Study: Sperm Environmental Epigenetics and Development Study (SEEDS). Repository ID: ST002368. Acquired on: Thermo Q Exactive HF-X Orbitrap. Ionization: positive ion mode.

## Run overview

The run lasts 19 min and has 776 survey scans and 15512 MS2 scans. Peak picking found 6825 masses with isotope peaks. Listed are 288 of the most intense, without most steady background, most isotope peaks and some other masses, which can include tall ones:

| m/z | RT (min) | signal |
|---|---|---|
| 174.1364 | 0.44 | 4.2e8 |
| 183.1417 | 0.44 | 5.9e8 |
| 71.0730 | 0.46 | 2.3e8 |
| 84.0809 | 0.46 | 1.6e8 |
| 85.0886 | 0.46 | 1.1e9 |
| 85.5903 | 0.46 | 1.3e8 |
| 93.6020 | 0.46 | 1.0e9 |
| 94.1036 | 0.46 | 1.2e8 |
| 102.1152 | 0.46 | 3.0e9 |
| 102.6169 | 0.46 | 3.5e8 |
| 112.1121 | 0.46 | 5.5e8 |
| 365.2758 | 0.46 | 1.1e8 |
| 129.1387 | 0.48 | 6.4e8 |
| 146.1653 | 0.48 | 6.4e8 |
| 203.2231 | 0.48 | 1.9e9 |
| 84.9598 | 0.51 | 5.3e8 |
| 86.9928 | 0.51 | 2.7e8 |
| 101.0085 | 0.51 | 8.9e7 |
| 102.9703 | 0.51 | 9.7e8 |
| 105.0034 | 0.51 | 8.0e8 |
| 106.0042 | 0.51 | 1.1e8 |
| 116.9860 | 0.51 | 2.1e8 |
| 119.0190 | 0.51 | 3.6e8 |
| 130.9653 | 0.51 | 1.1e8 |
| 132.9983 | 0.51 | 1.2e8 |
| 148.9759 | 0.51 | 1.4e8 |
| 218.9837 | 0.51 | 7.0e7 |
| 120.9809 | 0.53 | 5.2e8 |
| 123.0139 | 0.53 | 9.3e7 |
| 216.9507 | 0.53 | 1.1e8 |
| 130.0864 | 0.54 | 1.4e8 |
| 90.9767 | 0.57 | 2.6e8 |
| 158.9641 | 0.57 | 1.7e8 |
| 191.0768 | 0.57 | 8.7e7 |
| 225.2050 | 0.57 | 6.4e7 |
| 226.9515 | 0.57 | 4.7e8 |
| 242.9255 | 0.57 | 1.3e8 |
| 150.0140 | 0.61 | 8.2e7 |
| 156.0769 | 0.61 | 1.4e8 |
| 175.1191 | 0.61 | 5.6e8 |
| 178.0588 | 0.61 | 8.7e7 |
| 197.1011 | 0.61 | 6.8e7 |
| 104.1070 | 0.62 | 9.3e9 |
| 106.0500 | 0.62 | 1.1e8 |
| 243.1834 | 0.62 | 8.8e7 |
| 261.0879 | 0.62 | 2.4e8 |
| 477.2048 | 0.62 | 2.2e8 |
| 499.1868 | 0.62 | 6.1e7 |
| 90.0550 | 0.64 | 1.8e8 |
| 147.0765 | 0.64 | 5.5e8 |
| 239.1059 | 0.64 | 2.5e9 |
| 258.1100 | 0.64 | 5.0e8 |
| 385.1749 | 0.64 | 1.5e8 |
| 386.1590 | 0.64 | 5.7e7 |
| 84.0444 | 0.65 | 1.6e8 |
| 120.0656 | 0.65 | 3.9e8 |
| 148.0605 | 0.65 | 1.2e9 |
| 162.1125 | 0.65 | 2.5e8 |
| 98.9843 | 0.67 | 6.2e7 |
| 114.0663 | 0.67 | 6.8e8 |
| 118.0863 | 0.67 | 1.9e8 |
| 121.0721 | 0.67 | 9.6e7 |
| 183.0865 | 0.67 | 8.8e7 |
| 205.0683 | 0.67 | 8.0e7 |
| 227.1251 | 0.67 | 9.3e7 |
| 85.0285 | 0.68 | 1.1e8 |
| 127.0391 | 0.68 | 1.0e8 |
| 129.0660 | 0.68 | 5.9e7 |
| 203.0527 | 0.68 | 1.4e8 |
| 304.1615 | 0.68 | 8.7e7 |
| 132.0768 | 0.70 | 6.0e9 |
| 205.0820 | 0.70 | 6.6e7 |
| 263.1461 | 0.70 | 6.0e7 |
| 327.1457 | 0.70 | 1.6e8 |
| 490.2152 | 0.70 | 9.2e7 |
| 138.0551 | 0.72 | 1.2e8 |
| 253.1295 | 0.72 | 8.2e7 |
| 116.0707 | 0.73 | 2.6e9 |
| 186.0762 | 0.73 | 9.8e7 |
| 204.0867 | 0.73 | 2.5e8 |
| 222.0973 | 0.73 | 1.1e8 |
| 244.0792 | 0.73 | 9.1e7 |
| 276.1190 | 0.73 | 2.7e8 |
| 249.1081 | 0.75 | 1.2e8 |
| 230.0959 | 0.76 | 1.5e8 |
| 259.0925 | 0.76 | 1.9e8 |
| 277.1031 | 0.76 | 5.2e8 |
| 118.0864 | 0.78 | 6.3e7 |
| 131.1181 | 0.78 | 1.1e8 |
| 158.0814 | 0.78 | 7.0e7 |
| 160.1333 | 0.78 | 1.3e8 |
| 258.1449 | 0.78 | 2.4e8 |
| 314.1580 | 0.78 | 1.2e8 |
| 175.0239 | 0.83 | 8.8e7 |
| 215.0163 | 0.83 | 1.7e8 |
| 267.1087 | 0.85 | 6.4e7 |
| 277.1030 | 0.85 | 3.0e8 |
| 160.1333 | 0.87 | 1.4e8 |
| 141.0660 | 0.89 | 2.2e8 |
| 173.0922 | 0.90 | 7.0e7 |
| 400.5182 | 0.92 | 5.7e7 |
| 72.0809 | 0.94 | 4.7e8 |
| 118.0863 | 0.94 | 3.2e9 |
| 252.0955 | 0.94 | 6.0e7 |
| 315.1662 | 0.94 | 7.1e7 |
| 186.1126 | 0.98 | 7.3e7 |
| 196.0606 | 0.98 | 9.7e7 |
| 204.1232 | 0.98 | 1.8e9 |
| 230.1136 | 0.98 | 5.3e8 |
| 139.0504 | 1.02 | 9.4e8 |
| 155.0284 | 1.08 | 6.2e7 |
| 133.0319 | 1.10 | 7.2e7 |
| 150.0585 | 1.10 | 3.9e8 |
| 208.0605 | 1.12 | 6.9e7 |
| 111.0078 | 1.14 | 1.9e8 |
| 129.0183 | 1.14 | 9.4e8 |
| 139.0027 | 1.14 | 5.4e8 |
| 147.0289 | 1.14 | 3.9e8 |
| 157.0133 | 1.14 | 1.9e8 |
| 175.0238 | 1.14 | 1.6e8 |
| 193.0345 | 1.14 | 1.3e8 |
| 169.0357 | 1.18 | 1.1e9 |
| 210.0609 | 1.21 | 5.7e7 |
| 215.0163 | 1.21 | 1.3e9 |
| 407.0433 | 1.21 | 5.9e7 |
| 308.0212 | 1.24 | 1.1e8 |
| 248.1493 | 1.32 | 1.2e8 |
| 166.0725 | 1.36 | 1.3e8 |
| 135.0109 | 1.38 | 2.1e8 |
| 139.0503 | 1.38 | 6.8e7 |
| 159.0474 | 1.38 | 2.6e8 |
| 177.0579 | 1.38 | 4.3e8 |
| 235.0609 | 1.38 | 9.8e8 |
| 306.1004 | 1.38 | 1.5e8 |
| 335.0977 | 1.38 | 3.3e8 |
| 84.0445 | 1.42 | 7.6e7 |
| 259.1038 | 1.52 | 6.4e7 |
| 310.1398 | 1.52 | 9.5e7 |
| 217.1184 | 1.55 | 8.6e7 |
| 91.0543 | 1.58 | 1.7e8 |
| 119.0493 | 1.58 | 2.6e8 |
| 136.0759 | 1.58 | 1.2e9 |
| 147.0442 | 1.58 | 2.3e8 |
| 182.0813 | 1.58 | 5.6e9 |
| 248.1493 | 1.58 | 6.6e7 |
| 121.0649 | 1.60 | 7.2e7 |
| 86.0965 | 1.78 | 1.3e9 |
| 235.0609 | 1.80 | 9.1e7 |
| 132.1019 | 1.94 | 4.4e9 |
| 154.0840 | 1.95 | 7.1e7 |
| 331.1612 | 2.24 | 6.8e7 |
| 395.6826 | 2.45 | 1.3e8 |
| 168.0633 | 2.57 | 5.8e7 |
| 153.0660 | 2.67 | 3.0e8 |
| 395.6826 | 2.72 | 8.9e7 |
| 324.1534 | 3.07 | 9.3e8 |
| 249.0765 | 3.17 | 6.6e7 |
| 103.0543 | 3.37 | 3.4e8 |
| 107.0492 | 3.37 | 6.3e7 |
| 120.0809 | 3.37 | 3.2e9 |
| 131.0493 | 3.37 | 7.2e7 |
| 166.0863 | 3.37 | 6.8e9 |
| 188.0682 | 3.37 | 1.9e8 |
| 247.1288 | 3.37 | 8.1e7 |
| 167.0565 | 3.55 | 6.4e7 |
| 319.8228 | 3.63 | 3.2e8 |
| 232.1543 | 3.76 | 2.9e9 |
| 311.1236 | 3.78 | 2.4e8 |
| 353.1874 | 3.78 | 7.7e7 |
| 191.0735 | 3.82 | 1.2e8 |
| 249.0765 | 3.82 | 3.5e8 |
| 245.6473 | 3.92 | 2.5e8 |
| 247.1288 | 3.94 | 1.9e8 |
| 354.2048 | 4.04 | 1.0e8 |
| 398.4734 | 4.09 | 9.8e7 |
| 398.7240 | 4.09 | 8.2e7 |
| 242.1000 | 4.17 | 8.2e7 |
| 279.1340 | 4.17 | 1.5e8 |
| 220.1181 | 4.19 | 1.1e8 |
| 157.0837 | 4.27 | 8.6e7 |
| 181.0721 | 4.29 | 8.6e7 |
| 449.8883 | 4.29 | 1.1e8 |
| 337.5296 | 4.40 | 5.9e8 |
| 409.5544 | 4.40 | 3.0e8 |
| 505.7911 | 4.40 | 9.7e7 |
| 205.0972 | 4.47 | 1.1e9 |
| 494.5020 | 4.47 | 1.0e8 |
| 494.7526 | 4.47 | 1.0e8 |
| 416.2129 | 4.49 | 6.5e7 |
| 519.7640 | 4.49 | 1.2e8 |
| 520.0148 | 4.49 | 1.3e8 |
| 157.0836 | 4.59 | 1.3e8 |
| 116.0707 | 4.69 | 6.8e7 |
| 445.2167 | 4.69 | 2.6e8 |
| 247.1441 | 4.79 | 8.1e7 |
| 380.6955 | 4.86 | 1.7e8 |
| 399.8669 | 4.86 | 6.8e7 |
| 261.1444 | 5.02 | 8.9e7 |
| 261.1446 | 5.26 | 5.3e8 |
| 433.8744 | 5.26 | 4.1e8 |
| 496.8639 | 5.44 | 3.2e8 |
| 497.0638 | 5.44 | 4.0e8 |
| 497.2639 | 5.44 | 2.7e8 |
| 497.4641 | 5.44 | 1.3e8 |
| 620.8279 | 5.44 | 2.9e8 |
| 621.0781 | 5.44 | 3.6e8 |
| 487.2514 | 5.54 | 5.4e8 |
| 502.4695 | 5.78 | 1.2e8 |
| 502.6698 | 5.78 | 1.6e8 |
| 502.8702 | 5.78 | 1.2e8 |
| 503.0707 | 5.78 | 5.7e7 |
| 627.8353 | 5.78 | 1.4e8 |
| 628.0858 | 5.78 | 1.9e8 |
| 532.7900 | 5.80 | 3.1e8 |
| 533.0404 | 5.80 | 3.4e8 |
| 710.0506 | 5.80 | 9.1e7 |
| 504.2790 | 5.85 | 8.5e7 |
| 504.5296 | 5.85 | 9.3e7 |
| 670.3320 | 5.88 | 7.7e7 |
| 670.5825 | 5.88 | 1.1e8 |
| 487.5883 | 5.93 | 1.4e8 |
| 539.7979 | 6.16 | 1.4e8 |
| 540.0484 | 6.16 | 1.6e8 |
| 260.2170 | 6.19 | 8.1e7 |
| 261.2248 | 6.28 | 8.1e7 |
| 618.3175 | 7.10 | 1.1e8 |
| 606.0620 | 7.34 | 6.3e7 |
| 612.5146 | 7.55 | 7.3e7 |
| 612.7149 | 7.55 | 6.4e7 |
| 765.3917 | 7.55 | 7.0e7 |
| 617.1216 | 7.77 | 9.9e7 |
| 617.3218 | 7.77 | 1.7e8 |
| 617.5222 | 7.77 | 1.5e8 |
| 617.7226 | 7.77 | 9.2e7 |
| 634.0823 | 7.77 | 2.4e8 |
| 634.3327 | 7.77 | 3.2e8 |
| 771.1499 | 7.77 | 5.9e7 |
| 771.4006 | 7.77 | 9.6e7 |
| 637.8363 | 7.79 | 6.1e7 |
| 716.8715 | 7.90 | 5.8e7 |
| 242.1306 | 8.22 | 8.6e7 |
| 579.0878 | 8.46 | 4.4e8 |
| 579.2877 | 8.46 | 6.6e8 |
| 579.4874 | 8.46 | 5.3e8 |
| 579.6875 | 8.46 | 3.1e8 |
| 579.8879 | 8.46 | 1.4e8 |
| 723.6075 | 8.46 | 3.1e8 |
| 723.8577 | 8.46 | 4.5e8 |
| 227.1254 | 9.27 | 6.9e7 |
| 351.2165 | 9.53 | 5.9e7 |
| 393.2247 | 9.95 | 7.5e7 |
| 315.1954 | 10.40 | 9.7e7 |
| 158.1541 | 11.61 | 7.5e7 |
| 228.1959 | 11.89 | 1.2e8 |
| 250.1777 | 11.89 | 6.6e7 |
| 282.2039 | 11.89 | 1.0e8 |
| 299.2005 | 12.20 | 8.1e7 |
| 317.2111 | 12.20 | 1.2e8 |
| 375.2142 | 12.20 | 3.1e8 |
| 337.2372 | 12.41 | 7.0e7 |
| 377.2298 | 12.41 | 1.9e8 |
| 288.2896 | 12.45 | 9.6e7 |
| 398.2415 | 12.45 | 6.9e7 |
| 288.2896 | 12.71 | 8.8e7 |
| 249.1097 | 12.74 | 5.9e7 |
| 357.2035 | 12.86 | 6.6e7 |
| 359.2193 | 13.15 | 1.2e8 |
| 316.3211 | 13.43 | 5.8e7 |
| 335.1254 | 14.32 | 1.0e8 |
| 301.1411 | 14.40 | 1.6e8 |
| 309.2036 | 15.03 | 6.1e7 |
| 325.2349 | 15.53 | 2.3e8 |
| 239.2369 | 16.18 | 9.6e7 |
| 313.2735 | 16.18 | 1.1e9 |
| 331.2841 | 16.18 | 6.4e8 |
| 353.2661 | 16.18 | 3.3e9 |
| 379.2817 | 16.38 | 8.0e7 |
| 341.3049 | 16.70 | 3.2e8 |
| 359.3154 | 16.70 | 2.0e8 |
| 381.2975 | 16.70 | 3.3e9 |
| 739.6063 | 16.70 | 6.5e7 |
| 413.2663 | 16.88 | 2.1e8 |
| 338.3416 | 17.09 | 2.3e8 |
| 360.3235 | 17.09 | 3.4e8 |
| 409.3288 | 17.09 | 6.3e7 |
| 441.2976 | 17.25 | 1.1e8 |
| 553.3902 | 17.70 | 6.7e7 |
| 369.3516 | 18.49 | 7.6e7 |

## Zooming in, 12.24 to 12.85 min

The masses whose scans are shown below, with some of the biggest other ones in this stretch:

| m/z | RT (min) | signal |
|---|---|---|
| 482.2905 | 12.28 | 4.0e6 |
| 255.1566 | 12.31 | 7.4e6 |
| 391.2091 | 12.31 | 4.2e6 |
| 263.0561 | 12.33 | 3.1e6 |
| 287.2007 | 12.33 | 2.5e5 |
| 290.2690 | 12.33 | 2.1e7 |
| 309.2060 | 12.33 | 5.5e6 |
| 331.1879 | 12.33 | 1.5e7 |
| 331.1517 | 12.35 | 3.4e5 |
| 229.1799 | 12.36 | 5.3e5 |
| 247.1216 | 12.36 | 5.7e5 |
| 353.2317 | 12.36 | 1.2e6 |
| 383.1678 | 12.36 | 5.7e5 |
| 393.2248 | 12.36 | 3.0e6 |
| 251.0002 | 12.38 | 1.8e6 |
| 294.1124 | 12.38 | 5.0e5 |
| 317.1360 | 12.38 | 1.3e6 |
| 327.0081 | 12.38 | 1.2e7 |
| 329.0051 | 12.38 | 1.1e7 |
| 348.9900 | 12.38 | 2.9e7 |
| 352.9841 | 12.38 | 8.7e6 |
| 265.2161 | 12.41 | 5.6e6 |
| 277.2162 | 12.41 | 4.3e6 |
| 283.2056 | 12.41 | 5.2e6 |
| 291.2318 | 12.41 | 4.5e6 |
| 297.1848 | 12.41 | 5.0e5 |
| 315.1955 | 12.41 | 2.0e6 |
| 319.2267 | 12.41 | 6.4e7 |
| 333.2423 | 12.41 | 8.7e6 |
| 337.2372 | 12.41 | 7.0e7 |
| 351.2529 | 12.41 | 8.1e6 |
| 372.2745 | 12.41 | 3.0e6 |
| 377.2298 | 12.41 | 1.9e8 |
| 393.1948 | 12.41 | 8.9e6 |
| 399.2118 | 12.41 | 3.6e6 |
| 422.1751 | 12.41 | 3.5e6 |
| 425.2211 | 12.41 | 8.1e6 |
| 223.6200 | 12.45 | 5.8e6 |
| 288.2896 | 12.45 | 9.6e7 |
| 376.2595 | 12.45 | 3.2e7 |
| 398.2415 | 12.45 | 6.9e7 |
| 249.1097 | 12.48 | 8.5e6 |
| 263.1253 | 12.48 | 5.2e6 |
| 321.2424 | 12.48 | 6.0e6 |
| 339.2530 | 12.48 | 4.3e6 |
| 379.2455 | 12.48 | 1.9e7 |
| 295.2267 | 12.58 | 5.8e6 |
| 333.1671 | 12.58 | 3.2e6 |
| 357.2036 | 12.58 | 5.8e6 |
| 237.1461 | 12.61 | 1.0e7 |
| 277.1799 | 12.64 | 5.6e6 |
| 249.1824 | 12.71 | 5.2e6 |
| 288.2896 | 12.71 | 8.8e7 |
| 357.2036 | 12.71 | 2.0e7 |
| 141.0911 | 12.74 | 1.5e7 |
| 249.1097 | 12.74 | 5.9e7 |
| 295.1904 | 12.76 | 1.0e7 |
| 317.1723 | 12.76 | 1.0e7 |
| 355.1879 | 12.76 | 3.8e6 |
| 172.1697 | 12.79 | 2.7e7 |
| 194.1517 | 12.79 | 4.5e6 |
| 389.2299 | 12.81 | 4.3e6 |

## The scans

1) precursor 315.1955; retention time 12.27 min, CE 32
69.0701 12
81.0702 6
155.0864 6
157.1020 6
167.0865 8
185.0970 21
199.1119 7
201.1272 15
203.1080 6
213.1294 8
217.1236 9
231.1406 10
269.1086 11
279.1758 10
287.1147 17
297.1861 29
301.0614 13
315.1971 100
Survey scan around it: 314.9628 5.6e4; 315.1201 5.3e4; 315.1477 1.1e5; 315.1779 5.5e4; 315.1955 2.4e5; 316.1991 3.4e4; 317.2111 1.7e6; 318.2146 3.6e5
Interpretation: Ion formula C20H27O3+; adduct and structure open. Confidence 1.00.
Peak formulas, by exact mass:
315.1971 precursor
297.1861 C20H25O2+
201.1272 C14H17O+
199.1119 C14H15O+
185.0970 C13H13O+
167.0865 C13H11+
157.1020 C12H13+
155.0864 C12H11+
81.0702 C6H9+
69.0701 C5H9+
Structure candidates for C20H28O4 [M+H-H2O]+, most likely first:
PGB3 (LMFA03010141), CCC=CCC(O)C=CC1=C(CC=CCCCC(=O)O)C(=O)CC1, p=15%
not listed, p=85%

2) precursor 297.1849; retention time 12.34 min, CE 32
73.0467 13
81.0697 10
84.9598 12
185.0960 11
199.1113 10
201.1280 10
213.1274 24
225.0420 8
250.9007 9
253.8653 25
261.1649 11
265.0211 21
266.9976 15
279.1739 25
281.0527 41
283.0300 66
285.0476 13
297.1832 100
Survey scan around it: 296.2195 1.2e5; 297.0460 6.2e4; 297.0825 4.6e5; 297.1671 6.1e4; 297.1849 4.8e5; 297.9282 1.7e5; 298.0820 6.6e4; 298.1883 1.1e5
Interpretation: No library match. Formula: undetermined. Neutral losses: H2O to 279.1739. Fragments with one fitting formula: 81.0697 C6H9+. The spectrum may be mixed.

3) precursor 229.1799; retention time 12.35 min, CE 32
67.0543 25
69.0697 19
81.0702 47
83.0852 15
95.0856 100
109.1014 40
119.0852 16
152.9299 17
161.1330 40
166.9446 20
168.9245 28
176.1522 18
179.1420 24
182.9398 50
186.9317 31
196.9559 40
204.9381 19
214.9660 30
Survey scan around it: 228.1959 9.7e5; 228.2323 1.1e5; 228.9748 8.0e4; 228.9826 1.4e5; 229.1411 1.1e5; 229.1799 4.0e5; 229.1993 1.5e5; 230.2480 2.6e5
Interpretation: Tentative composition C13H25O3+. The spectrum may be mixed.

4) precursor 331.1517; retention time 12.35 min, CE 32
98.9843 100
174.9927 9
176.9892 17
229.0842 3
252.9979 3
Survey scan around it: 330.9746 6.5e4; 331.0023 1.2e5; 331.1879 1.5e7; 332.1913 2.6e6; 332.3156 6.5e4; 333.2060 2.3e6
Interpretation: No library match. Formula: undetermined. The spectrum may be mixed.

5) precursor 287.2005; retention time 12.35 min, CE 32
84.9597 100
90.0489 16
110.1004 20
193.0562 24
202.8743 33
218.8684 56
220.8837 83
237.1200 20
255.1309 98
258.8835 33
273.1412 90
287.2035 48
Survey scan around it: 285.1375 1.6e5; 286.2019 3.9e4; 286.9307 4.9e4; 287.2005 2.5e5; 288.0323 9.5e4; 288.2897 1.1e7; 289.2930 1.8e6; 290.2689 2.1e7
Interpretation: Ion formula C19H27O2+; adduct and structure open. A better scan would help confirm this. Much of the strong signal is not assigned to this ion.

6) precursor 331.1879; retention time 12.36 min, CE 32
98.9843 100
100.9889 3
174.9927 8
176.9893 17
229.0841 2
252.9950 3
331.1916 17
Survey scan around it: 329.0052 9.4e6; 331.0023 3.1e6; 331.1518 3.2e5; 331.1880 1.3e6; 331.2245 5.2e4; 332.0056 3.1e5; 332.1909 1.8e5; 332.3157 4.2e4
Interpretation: Tentative composition C18H28NaO4+. Confidence 0.78. The spectrum may be mixed.

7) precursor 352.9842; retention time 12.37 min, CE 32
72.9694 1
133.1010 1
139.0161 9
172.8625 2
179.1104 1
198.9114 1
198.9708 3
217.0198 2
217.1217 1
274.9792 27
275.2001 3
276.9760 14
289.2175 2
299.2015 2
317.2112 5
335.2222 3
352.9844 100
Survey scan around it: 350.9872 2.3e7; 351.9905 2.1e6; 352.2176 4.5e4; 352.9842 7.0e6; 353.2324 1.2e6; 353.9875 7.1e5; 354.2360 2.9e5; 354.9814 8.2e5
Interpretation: Likely inorganic or metal-containing ion. A better scan would help confirm this. Confidence 0.78.

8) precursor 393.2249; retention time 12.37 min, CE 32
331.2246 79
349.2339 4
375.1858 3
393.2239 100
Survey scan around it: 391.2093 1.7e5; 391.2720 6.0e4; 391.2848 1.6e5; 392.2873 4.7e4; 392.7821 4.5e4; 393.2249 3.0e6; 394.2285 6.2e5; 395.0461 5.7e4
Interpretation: Tentative composition C20H34NaO6+. Confidence 0.73.
Peak formulas, by exact mass:
393.2239 precursor
331.2246 C19H32NaO3+

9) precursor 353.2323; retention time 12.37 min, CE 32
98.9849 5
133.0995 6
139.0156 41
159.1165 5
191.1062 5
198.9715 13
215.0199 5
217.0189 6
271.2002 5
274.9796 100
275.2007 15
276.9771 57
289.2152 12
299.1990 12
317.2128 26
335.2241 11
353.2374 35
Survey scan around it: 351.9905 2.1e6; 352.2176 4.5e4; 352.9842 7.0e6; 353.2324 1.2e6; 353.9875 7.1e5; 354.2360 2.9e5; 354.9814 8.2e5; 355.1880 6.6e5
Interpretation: Ion formula C20H33O5+; adduct and structure open. A better scan would help confirm this. The spectrum may be mixed.

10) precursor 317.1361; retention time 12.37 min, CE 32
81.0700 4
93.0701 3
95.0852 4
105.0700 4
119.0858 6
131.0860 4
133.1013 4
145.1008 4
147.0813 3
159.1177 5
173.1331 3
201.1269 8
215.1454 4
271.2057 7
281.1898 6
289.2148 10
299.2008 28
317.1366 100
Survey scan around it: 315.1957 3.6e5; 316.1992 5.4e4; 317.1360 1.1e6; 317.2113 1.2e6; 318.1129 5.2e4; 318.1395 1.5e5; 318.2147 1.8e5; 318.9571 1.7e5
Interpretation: C16H22NaO5+; most likely C16H22O5 as [M+Na]+. No structure assigned. Confidence 0.80. The spectrum may be mixed.
Peak formulas, by exact mass:
317.1366 precursor
201.1269 C14H17O+
173.1331 C13H17+
159.1177 C12H15+
147.0813 C10H11O+
145.1008 C11H13+
133.1013 C10H13+
131.0860 C10H11+
119.0858 C9H11+
105.0700 C8H9+
95.0852 C7H11+
93.0701 C7H9+
81.0700 C6H9+

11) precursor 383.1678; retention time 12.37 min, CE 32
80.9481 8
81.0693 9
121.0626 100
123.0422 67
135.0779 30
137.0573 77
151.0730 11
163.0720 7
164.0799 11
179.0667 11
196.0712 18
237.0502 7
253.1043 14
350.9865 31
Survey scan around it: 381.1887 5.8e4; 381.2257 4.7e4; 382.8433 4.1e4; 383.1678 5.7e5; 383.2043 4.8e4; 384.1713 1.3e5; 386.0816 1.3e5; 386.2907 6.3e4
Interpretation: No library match. Ranked ion formulas (unconfirmed): C17H28NaO8+, score 0.66. If right, neutral C17H28O8, [M+Na]+. Under C17H28NaO8+: fragment formulas: 253.1043 C11H18NaO5+, 151.0730 C7H12NaO2+, 137.0573 C6H10NaO2+, 135.0779 C7H12NaO+, 123.0422 C5H8NaO2+, 121.0626 C6H10NaO+, 81.0693 C6H9+.

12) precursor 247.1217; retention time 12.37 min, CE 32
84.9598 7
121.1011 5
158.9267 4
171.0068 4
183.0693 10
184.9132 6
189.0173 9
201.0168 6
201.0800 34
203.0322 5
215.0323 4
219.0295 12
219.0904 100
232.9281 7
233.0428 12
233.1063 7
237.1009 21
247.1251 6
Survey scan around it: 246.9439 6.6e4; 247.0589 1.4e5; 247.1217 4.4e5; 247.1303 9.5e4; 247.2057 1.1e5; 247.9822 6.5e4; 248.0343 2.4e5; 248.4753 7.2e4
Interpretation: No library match. Formula: undetermined. Neutral losses: C2H4 to 219.0904, C2H6O to 201.0800. The spectrum may be mixed.

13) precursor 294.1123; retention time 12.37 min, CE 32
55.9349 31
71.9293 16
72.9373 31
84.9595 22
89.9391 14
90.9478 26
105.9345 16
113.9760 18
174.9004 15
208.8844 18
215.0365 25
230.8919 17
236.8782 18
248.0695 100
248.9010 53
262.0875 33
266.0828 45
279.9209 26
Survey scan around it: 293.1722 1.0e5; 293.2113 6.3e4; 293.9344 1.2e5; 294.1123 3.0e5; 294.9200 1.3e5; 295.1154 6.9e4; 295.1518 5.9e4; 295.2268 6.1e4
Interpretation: Reads as iron adduct ion (FeC11H26O5+). Confidence 0.84.

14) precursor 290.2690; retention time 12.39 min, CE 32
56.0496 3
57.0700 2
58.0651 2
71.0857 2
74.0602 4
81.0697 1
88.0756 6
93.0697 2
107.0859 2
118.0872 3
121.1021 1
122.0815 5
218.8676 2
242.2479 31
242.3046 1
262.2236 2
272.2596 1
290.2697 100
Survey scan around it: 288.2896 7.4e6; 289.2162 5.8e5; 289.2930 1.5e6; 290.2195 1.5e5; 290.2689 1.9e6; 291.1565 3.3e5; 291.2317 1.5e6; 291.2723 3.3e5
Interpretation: Ion formula C16H36NO3+; adduct and structure open. Confidence 1.00.
Peak formulas, by exact mass:
290.2697 precursor
272.2596 C16H34NO2+
242.2479 C15H32NO+
122.0815 C4H12NO3+
118.0872 C5H12NO2+
107.0859 C8H11+
93.0697 C7H9+
88.0756 C4H10NO+
74.0602 C3H8NO+
71.0857 C5H11+
58.0651 C3H8N+
57.0700 C4H9+
56.0496 C3H6N+

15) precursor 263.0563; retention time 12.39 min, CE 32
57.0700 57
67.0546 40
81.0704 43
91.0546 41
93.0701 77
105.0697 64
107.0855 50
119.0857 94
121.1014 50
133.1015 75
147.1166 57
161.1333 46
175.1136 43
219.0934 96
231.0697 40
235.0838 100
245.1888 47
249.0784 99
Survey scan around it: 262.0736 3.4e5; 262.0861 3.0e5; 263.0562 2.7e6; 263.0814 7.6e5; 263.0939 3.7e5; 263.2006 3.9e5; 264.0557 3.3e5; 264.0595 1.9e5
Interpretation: Likely inorganic or metal-containing ion. A better scan would help confirm this. Confidence 0.78.

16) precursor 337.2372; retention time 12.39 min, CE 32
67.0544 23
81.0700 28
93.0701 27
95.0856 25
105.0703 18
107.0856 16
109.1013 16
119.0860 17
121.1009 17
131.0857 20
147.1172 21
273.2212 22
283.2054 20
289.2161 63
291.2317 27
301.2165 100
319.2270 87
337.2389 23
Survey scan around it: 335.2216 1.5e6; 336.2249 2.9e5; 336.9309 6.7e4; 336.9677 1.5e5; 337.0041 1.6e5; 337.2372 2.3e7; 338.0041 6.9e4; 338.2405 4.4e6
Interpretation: Ion formula C20H33O4+; adduct and structure open. Confidence 1.00.
Peak formulas, by exact mass:
337.2389 precursor
319.2270 C20H31O3+
301.2165 C20H29O2+
291.2317 C19H31O2+
289.2161 C19H29O2+
283.2054 C20H27O+
273.2212 C19H29O+
147.1172 C11H15+
131.0857 C10H11+
121.1009 C9H13+
119.0860 C9H11+
109.1013 C8H13+
107.0856 C8H11+
105.0703 C8H9+
95.0856 C7H11+
93.0701 C7H9+
81.0700 C6H9+
67.0544 C5H7+

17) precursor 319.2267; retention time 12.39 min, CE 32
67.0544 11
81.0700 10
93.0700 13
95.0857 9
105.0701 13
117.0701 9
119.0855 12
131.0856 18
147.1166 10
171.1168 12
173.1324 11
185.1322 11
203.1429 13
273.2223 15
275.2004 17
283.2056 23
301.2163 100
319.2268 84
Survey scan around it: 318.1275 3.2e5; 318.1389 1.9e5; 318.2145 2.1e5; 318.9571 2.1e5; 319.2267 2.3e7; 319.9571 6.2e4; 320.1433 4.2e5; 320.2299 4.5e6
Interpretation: Elutes with scan 16, which has this ion among its fragments, so it may be a piece formed before the scan. From this scan alone: Ion formula C20H31O3+; adduct and structure open. Confidence 1.00.
Peak formulas, by exact mass:
319.2268 precursor
301.2163 C20H29O2+
283.2056 C20H27O+
275.2004 C18H27O2+
273.2223 C19H29O+
203.1429 C14H19O+
185.1322 C14H17+
173.1324 C13H17+
171.1168 C13H15+
147.1166 C11H15+
131.0856 C10H11+
119.0855 C9H11+
117.0701 C9H9+
105.0701 C8H9+
95.0857 C7H11+
93.0700 C7H9+
81.0700 C6H9+
67.0544 C5H7+

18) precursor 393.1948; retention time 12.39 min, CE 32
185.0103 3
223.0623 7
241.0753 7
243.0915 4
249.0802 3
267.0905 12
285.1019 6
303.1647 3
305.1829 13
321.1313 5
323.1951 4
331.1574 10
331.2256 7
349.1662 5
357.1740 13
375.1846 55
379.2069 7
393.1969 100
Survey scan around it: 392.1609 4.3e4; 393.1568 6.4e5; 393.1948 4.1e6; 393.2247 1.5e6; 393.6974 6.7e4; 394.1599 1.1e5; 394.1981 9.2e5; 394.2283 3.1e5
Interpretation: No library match. Formula: undetermined. Neutral losses: H2O to 375.1846, 2 H2O to 357.1740.

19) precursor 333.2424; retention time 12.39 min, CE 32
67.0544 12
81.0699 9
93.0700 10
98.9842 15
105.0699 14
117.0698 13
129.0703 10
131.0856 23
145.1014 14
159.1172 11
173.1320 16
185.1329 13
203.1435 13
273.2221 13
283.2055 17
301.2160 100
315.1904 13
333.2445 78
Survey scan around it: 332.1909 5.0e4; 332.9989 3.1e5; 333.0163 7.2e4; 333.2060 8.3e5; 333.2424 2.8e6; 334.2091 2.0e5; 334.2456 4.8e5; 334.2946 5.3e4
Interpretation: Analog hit: Prostaglandin A1 | CCCCCC(O)C=CC1C=CC(=O)C1CCCCCCC(=O)O | [M+H-H2O]+ | delta +14.0157 | +CH2. (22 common, 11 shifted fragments) That gives C21H33O3+. Likely change: one more CH2 (methylated form or homolog). The formula is firmer than the structure.
Peak formulas, by exact mass:
333.2445 precursor
301.2160 C20H29O2+
283.2055 C20H27O+
273.2221 C19H29O+
203.1435 C14H19O+
185.1329 C14H17+
173.1320 C13H17+
159.1172 C12H15+
145.1014 C11H13+
131.0856 C10H11+
129.0703 C10H9+
117.0698 C9H9+
105.0699 C8H9+
93.0700 C7H9+
81.0699 C6H9+
67.0544 C5H7+

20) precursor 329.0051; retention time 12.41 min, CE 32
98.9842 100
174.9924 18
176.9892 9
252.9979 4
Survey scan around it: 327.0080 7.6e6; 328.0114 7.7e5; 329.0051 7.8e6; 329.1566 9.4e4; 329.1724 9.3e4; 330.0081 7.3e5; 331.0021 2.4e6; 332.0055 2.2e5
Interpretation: Tentative composition C9H19Cl3O4P+. The selected precursor is its M+2 isotope peak. Confidence 0.78.

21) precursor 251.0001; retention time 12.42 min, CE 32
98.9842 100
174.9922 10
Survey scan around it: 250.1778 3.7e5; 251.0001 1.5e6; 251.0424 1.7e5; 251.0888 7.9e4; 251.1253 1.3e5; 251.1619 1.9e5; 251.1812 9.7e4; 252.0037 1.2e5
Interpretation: C6H14Cl2O4P+; most likely C6H13Cl2O4P as [M+H]+. No structure assigned. Confidence 0.95.
Structure candidates for C6H13Cl2O4P [M+H]+, most likely first:
Bis-(1-chloro-2-propyl) phosphate, CC(CCl)OP(=O)(O)OC(C)CCl, p=48%
not listed, p=52%

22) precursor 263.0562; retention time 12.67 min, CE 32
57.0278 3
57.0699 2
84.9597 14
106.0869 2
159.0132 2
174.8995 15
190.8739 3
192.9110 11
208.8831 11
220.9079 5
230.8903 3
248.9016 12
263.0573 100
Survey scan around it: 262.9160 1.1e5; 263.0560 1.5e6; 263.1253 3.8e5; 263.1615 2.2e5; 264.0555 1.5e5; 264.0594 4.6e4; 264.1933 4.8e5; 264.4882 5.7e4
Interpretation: Likely inorganic or metal-containing ion. Confidence 0.80.

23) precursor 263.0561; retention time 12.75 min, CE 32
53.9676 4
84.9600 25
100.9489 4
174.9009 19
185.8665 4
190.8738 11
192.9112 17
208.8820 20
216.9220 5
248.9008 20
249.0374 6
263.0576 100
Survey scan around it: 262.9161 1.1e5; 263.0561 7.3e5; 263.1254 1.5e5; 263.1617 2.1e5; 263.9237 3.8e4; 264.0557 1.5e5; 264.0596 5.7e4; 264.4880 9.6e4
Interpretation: Likely inorganic or metal-containing ion. Confidence 0.80.

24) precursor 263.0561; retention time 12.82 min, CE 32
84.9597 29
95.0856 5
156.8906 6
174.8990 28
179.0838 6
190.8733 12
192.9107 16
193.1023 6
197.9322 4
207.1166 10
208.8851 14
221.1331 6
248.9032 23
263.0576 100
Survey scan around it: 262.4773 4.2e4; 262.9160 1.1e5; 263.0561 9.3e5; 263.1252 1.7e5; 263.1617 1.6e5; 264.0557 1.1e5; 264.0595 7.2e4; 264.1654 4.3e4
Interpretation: Likely inorganic or metal-containing ion. Confidence 0.80.

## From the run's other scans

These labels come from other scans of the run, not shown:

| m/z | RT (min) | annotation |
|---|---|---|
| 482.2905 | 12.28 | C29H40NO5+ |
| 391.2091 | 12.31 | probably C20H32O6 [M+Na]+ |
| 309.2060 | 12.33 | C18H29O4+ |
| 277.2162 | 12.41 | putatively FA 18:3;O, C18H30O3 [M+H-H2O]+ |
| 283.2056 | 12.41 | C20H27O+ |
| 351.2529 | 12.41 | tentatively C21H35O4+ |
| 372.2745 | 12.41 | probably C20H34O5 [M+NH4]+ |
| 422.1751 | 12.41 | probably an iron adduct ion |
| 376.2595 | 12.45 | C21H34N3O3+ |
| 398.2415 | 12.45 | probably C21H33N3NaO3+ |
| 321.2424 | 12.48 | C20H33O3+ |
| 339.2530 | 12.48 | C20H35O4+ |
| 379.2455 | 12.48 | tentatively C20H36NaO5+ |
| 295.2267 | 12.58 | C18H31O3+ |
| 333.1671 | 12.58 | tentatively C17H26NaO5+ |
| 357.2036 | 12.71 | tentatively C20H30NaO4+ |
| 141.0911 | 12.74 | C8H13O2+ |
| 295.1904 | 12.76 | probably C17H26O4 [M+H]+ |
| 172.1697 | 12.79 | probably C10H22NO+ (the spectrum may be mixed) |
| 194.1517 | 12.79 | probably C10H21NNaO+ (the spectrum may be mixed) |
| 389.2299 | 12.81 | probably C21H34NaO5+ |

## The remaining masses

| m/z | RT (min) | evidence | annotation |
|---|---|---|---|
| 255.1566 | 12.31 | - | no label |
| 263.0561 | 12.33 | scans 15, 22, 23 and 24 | probably an inorganic or metal-containing ion |
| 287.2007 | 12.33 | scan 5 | probably C19H27O2+ (the spectrum may be mixed) |
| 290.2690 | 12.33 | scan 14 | C16H36NO3+ |
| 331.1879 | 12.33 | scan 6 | tentatively C18H28NaO4+ (the spectrum may be mixed) |
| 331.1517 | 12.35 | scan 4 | no label |
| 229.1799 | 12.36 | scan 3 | tentatively C13H25O3+ (the spectrum may be mixed) |
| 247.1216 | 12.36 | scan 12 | no label |
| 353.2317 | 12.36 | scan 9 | probably C20H33O5+ (the spectrum may be mixed) |
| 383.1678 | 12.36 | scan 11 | no label |
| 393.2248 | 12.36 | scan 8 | tentatively C20H34NaO6+ |
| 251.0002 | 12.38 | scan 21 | probably C6H13Cl2O4P [M+H]+ |
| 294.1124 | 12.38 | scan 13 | probably an iron adduct ion |
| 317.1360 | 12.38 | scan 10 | probably C16H22O5 [M+Na]+ (the spectrum may be mixed) |
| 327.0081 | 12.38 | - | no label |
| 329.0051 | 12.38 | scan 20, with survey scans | probably an isotope peak of 327.0081 |
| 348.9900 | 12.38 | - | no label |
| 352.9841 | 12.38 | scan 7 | probably an inorganic or metal-containing ion |
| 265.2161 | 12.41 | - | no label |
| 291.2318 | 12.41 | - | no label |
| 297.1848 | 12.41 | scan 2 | no label |
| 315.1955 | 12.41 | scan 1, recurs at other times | C20H27O3+ (perhaps background, or a peak's tail) |
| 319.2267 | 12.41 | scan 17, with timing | probably [M+H-2H2O]+ of the molecule that gives 372.2745 (C20H34O5) |
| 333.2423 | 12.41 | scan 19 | C21H33O3+ |
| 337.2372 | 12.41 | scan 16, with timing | probably [M+H-H2O]+ of the molecule that gives 372.2745 (C20H34O5) |
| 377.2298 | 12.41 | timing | probably [M+Na]+ of the molecule that gives 372.2745 (C20H34O5) |
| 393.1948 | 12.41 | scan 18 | no label |
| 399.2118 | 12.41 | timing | probably [M+2Na-H]+ of the molecule that gives 372.2745 (C20H34O5) |
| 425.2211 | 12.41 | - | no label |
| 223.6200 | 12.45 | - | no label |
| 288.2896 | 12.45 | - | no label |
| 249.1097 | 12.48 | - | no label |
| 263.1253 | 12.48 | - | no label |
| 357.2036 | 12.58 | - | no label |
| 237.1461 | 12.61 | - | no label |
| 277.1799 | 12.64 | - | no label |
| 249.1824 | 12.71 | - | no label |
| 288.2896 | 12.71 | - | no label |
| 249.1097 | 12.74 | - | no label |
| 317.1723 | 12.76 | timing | probably [M+Na]+ of the molecule that gives 295.1904 (C17H26O4) |
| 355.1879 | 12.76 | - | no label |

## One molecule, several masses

- At 12.41 min, 5 masses probably come from one molecule, C20H34O5: 372.2745 [M+NH4]+, 377.2298 [M+Na]+, 337.2372 [M+H-H2O]+, 319.2267 [M+H-2H2O]+ and 399.2118 [M+2Na-H]+.
- At 12.76 min, 2 masses probably come from one molecule, C17H26O4: 295.1904 [M+H]+ and 317.1723 [M+Na]+.